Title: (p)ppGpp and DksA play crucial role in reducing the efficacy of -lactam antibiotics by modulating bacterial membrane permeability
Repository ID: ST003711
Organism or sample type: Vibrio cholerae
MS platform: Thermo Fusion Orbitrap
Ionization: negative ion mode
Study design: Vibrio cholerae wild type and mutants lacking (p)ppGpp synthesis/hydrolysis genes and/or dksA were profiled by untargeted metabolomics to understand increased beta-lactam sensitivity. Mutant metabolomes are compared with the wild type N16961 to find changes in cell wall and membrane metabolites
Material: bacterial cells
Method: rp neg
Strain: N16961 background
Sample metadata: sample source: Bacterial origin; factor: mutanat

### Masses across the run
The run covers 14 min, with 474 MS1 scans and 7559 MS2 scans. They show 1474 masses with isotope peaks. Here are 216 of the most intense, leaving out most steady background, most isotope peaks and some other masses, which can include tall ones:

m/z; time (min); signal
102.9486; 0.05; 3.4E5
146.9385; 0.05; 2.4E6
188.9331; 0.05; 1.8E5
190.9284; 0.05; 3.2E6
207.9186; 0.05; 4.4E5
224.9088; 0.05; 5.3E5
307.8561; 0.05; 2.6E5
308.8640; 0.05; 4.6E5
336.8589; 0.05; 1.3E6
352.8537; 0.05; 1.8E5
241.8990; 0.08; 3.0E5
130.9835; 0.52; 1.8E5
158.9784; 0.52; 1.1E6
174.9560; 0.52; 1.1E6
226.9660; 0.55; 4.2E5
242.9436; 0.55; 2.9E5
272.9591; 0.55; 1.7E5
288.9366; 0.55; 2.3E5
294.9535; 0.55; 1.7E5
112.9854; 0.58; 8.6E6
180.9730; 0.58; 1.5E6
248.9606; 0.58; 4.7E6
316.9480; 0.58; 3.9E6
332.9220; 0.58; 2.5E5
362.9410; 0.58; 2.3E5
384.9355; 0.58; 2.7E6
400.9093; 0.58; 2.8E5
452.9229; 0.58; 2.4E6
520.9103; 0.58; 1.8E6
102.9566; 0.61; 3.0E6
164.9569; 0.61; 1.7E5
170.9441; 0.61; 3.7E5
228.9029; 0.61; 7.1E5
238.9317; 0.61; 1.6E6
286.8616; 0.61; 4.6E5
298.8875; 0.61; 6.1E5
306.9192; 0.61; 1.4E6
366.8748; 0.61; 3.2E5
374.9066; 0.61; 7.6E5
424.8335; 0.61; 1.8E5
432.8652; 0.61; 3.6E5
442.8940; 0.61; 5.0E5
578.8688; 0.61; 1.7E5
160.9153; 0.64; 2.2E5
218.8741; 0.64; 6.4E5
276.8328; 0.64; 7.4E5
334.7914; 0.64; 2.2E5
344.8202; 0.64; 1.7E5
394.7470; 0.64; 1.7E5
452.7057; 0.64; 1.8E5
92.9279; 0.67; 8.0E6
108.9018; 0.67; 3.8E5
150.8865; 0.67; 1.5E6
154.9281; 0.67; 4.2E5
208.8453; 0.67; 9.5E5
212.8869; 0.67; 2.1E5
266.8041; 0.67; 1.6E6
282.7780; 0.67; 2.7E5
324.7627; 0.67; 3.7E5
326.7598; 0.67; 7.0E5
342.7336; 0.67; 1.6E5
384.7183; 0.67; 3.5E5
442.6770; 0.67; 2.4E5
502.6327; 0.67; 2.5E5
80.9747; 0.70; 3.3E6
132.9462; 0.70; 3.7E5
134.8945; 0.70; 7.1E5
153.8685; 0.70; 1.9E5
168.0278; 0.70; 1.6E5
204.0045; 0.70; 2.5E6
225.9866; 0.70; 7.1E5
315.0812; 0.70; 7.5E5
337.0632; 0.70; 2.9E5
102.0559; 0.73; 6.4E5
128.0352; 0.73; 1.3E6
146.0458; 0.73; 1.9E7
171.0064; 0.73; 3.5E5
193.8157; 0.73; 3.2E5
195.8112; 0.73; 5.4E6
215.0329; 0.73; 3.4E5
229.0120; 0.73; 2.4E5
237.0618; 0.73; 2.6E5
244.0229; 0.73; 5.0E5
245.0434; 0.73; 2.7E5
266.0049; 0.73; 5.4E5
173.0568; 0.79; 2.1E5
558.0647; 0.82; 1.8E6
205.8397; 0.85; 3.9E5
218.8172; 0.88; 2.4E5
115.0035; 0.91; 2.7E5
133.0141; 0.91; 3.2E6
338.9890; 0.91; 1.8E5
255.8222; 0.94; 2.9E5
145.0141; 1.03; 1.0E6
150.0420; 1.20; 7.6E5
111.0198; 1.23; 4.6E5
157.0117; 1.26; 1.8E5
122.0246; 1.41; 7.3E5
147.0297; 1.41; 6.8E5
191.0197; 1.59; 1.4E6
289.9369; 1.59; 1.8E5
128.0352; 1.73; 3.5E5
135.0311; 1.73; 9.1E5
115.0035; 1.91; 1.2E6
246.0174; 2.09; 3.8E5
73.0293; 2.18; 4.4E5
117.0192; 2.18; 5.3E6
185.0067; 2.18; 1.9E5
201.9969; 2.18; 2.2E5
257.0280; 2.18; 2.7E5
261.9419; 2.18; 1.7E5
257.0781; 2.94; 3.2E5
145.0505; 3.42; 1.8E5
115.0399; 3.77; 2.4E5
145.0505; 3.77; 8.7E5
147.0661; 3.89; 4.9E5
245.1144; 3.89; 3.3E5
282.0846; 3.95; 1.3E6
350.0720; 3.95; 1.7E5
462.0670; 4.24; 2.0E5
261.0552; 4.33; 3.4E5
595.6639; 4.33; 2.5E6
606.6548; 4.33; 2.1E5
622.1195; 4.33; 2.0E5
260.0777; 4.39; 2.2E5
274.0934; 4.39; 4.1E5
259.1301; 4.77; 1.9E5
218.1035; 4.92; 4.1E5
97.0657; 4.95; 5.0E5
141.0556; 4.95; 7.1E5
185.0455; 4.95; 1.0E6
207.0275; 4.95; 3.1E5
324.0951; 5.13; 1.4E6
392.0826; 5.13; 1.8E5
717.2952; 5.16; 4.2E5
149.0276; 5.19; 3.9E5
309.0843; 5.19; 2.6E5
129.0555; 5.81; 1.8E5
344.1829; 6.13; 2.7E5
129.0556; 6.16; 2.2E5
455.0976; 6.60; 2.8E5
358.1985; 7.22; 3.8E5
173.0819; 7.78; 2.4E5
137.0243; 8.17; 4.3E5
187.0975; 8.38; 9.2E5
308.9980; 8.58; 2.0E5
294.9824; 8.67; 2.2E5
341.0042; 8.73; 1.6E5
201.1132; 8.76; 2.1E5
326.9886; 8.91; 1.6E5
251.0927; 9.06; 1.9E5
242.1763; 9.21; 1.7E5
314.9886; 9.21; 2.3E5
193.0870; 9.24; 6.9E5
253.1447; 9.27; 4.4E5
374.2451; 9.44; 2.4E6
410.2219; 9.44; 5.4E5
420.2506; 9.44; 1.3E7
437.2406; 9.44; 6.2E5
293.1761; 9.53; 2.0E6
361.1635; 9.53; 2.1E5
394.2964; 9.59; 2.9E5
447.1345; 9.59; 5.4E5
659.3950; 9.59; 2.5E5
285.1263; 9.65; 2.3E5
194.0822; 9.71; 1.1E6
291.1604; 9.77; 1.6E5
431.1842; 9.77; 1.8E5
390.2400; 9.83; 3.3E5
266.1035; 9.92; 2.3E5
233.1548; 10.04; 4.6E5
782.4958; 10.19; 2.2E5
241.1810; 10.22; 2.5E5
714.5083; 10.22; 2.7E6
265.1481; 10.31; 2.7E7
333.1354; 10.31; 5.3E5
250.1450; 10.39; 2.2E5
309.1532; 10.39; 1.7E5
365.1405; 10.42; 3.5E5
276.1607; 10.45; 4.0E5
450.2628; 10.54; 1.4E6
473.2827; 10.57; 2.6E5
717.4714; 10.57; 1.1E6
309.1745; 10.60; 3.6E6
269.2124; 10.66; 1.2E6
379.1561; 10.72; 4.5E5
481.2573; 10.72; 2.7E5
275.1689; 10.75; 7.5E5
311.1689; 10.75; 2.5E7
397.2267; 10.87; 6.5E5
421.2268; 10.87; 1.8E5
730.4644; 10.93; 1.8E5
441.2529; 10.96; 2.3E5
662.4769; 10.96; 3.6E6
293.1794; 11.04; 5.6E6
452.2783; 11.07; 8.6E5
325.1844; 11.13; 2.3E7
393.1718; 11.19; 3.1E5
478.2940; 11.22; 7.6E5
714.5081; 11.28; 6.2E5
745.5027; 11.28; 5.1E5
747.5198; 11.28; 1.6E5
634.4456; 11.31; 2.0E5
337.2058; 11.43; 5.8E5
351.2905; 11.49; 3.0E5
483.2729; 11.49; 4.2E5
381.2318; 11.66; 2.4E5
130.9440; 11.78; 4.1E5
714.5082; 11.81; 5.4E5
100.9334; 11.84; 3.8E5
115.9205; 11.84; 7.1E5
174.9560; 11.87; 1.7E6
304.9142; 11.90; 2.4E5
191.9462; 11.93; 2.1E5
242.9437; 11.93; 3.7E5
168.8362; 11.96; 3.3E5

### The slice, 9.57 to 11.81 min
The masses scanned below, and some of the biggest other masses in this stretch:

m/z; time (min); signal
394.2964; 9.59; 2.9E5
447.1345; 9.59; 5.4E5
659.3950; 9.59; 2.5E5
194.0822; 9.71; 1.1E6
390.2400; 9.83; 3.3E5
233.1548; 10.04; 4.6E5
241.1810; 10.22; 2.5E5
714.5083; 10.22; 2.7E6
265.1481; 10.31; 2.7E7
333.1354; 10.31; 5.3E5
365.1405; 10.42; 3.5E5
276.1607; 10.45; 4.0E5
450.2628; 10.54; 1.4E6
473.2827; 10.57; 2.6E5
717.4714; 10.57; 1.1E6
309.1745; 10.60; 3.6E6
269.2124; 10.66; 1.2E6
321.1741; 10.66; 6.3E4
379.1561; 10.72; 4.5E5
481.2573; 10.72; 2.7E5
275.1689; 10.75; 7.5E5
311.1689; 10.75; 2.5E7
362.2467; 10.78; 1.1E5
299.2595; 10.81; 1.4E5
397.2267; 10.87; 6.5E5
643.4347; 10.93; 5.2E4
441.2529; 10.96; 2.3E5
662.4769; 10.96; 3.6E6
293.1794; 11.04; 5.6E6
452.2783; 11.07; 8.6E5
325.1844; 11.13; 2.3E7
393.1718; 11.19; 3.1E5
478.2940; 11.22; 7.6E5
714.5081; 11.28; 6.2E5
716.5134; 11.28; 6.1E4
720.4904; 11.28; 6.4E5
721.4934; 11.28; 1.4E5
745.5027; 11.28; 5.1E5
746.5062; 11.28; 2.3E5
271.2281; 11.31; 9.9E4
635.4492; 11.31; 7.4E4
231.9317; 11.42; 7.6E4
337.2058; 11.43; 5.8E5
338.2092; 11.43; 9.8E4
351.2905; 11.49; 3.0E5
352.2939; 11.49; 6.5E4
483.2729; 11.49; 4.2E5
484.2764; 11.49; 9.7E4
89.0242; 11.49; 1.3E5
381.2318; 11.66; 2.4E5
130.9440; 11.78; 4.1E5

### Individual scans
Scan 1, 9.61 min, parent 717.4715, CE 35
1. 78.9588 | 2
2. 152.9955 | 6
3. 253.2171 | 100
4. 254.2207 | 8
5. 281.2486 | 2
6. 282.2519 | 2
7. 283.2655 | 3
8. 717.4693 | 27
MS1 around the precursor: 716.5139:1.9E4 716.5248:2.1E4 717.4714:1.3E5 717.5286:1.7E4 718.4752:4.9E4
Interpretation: PG 16:1_16:1, C38H71O10P, [M-H]-; phosphatidylglycerol (or its isomer BMP) by its class-specific fragments.
Fragment ions: 717.4693 = precursor | 253.2171 = C16H29O2- | 152.9955 = C3H6O5P-

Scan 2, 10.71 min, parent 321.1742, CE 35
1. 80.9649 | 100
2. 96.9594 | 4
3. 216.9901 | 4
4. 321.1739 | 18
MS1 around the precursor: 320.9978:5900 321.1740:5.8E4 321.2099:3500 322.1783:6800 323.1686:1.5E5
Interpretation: Ion formula C15H29O5S-; adduct and structure open.
Fragment ions: 321.1739 = precursor | 80.9649 = HO3S-

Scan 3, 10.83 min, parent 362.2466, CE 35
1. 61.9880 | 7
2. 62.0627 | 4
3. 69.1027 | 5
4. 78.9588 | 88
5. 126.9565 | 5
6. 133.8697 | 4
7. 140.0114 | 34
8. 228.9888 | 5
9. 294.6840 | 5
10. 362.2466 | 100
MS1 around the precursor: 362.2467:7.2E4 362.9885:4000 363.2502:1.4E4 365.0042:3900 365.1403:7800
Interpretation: Ion formula C18H37NO4P-; adduct and structure open.
Fragment ions: 362.2466 = precursor | 140.0114 = C2H7NO4P- | 78.9588 = O3P-

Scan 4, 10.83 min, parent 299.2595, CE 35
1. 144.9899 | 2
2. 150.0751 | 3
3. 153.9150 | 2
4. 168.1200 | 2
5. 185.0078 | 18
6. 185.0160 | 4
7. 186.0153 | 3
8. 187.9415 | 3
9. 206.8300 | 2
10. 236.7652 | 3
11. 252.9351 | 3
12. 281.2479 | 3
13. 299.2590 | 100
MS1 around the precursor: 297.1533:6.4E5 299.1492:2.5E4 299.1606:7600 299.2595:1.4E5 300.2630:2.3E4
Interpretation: Best ion formula, uncertain: C18H35O3-.

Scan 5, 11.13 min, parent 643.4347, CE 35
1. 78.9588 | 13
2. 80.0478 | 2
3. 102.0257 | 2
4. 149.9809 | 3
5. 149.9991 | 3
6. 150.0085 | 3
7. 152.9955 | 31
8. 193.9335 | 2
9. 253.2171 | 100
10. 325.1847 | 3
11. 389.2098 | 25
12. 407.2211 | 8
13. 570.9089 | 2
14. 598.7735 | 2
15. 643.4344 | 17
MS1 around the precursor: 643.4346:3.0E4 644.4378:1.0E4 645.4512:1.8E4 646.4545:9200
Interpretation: [M-H]- of PA 16:1_16:1, C35H65O8P (rule-based lipid annotation).
Fragment ions: 643.4344 = precursor | 389.2098 = C19H34O6P- | 253.2171 = C16H29O2- | 152.9955 = C3H6O5P- | 78.9588 = O3P-

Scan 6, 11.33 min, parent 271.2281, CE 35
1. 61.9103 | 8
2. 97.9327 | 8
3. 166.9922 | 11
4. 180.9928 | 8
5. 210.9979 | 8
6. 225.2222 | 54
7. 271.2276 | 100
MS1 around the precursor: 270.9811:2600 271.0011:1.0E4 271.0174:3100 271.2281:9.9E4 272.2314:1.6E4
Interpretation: Ion formula C16H31O3-; adduct and structure open.
Fragment ions: 271.2276 = precursor | 225.2222 = C15H29O- loss of CH2O2

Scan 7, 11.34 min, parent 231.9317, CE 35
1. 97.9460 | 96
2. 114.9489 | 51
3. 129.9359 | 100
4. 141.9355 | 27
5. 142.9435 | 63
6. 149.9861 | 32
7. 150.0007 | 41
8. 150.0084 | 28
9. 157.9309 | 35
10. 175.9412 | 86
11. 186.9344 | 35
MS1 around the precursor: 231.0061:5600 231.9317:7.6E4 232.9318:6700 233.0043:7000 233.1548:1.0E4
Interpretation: Likely inorganic or metal-containing ion.

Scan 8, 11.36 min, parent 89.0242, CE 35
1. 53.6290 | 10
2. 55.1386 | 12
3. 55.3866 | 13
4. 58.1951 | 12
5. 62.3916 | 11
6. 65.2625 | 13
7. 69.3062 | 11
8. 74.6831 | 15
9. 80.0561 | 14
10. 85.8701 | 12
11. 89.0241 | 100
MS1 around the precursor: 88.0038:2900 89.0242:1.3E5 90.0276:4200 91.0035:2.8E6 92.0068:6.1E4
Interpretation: Best ion formula, uncertain: C3H5O3-. Possibly formed in the source. Some main peaks are unassigned, so the spectrum may be mixed.

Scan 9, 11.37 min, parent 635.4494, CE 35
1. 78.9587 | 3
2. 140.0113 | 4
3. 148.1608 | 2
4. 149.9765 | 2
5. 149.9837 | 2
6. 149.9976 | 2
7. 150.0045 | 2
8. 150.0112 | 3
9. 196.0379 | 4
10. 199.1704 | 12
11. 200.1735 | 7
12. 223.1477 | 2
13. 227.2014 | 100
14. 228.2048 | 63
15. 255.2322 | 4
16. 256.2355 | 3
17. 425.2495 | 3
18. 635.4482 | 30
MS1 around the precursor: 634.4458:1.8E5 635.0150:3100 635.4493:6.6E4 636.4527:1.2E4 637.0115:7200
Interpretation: A weak lead: PE 28:0, C33H66NO8P, [M-H]-. The selected precursor is its M+1 isotope peak.

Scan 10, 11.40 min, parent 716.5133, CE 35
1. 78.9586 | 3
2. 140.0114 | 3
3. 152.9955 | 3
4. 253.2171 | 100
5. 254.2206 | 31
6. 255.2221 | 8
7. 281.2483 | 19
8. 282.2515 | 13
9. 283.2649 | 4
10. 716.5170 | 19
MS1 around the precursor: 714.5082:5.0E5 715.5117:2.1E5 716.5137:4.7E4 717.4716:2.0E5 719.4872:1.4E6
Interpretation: Best ion formula, uncertain: C39H73NO8P-. The selected precursor is its M+2 isotope peak.

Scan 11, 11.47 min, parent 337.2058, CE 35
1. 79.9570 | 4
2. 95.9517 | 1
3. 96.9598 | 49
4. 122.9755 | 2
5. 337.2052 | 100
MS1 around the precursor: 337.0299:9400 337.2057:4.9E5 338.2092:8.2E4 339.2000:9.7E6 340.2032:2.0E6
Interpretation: [M-H]- of C16H34O5S; probably 2-tetradecoxyethyl hydrogen sulfate, CCCCCCCCCCCCCCOCCOS(=O)(=O)O or a near isomer. Class: Organic sulfuric acids and derivatives.
Fragment ions: 337.2052 = precursor | 122.9755 = C2H3O4S- | 96.9598 = HO4S-

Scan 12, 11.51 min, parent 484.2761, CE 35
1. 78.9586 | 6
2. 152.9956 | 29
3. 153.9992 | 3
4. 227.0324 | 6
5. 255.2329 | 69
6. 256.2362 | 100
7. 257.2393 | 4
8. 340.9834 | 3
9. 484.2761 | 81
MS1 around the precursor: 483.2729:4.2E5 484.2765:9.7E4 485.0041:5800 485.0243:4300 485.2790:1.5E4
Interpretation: Ion formula C22H44O9P-; adduct and structure open. The selected precursor is its M+1 isotope peak.

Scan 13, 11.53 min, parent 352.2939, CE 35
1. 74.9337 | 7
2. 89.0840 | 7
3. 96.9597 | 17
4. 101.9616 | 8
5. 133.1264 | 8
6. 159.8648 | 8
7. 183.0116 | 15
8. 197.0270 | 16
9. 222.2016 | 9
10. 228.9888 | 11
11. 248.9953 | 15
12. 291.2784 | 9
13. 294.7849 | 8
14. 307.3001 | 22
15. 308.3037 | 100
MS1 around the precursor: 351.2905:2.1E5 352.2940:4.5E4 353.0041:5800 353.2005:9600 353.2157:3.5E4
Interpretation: Ion formula C22H39O3-; adduct and structure open. The selected precursor is its M+1 isotope peak.

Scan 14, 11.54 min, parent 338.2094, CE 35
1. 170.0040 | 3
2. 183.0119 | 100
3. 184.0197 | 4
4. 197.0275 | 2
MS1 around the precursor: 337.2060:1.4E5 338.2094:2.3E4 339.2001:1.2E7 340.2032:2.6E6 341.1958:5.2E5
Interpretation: Best ion formula, uncertain: C16H33O5S-. The selected precursor is its M+1 isotope peak.

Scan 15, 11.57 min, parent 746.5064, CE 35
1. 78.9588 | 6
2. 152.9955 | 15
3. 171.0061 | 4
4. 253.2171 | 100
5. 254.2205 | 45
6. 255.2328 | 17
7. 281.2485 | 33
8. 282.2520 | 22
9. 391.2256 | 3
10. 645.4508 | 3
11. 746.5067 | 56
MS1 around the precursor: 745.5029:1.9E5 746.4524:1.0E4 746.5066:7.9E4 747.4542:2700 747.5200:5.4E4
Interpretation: Best ion formula, uncertain: C40H74O10P-.

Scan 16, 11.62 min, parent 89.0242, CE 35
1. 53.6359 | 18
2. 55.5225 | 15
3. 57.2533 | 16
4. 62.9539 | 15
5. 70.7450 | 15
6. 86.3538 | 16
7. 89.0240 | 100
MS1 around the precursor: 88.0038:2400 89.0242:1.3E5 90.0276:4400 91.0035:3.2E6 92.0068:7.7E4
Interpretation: Best ion formula, uncertain: C3H5O3-. Possibly formed in the source.

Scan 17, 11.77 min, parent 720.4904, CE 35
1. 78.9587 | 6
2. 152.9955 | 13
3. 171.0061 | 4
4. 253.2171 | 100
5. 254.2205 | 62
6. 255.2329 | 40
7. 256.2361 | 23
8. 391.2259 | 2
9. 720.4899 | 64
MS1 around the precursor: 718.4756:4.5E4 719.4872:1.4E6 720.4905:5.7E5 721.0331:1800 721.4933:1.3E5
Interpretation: Best ion formula, uncertain: C38H72O10P-.

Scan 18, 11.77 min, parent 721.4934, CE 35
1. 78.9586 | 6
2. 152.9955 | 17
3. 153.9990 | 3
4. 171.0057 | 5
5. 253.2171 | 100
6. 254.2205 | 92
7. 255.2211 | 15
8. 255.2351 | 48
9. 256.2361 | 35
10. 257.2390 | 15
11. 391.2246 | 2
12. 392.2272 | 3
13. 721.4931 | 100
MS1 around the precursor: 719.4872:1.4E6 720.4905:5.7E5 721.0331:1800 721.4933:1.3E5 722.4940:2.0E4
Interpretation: Ion formula C38H72O10P-; adduct and structure open. The selected precursor is its M+2 isotope peak.

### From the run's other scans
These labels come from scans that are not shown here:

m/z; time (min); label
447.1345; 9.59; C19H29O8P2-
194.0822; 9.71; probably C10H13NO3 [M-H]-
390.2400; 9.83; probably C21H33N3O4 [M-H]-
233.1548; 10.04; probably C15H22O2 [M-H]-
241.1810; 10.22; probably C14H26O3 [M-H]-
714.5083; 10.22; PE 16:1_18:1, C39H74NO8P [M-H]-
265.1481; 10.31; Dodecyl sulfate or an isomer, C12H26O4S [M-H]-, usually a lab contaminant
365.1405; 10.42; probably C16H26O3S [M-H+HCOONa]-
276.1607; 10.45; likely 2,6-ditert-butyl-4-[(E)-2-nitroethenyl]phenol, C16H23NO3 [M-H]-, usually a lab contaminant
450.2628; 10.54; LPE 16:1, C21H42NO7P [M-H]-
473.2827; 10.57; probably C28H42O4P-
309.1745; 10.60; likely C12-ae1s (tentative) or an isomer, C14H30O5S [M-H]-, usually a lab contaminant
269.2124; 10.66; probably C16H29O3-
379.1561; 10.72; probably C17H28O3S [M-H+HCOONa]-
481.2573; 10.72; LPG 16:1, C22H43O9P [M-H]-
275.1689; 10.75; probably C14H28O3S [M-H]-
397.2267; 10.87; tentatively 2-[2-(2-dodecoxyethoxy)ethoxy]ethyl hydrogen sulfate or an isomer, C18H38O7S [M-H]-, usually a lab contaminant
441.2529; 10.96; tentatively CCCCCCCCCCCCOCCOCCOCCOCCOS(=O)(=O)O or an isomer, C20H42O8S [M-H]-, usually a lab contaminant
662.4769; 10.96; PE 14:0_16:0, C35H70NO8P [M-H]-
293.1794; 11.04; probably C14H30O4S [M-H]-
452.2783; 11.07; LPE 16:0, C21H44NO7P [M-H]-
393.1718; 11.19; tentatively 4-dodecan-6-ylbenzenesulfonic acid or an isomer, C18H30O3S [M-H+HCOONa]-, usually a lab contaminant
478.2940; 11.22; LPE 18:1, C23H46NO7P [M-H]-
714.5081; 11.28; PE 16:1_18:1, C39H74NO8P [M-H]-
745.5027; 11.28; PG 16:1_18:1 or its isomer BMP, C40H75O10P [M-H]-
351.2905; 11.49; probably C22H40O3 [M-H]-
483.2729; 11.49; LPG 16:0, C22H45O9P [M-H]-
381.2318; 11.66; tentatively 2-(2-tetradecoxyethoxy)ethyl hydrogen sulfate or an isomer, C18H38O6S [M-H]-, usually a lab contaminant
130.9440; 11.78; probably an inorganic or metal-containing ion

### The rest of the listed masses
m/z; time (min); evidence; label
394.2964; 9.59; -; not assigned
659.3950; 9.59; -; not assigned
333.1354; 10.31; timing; probably [M-H+HCOONa]- of the molecule that gives 265.1481 (Dodecyl sulfate or an isomer), usually a lab contaminant
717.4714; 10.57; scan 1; PG 16:1_16:1 or its isomer BMP, C38H71O10P [M-H]-
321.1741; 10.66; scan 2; C15H29O5S-
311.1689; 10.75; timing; probably [M-H]- of the molecule that gives 379.1561 (C17H28O3S)
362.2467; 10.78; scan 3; C18H37NO4P-
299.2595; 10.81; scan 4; tentatively C18H35O3-
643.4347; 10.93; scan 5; PA 16:1_16:1, C35H65O8P [M-H]-
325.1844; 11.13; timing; probably [M-H]- of the molecule that gives 393.1718 (tentatively 4-dodecan-6-ylbenzenesulfonic acid or an isomer), usually a lab contaminant
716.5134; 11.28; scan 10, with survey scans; probably an isotope peak of 714.5081
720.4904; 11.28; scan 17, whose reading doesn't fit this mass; not assigned
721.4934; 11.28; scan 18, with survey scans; probably an isotope peak of 720.4904
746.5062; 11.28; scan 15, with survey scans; probably an isotope peak of 745.5027
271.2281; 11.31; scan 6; C16H31O3-
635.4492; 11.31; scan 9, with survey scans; probably an isotope peak of 634.4456
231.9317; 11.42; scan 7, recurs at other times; probably an inorganic or metal-containing ion (perhaps background, or a peak's tail)
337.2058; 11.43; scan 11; likely 2-tetradecoxyethyl hydrogen sulfate or an isomer, C16H34O5S [M-H]-, usually a lab contaminant
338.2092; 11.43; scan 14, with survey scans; probably an isotope peak of 337.2058
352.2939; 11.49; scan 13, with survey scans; probably an isotope peak of 351.2905
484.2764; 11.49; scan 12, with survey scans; probably an isotope peak of 483.2729
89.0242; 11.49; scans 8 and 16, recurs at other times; tentatively C3H5O3- (the spectrum may be mixed) (perhaps background, or a peak's tail)

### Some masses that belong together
- At 10.31 min, 2 masses probably come from one molecule, Dodecyl sulfate or an isomer (C12H26O4S), usually a lab contaminant: 265.1481 [M-H]- and 333.1354 [M-H+HCOONa]-.
- At 10.72 min, 2 masses probably come from one molecule, C17H28O3S: 379.1561 [M-H+HCOONa]- and 311.1689 [M-H]-.
- At 11.19 min, 2 masses probably come from one molecule, tentatively 4-dodecan-6-ylbenzenesulfonic acid or an isomer (C18H30O3S), usually a lab contaminant: 393.1718 [M-H+HCOONa]- and 325.1844 [M-H]-.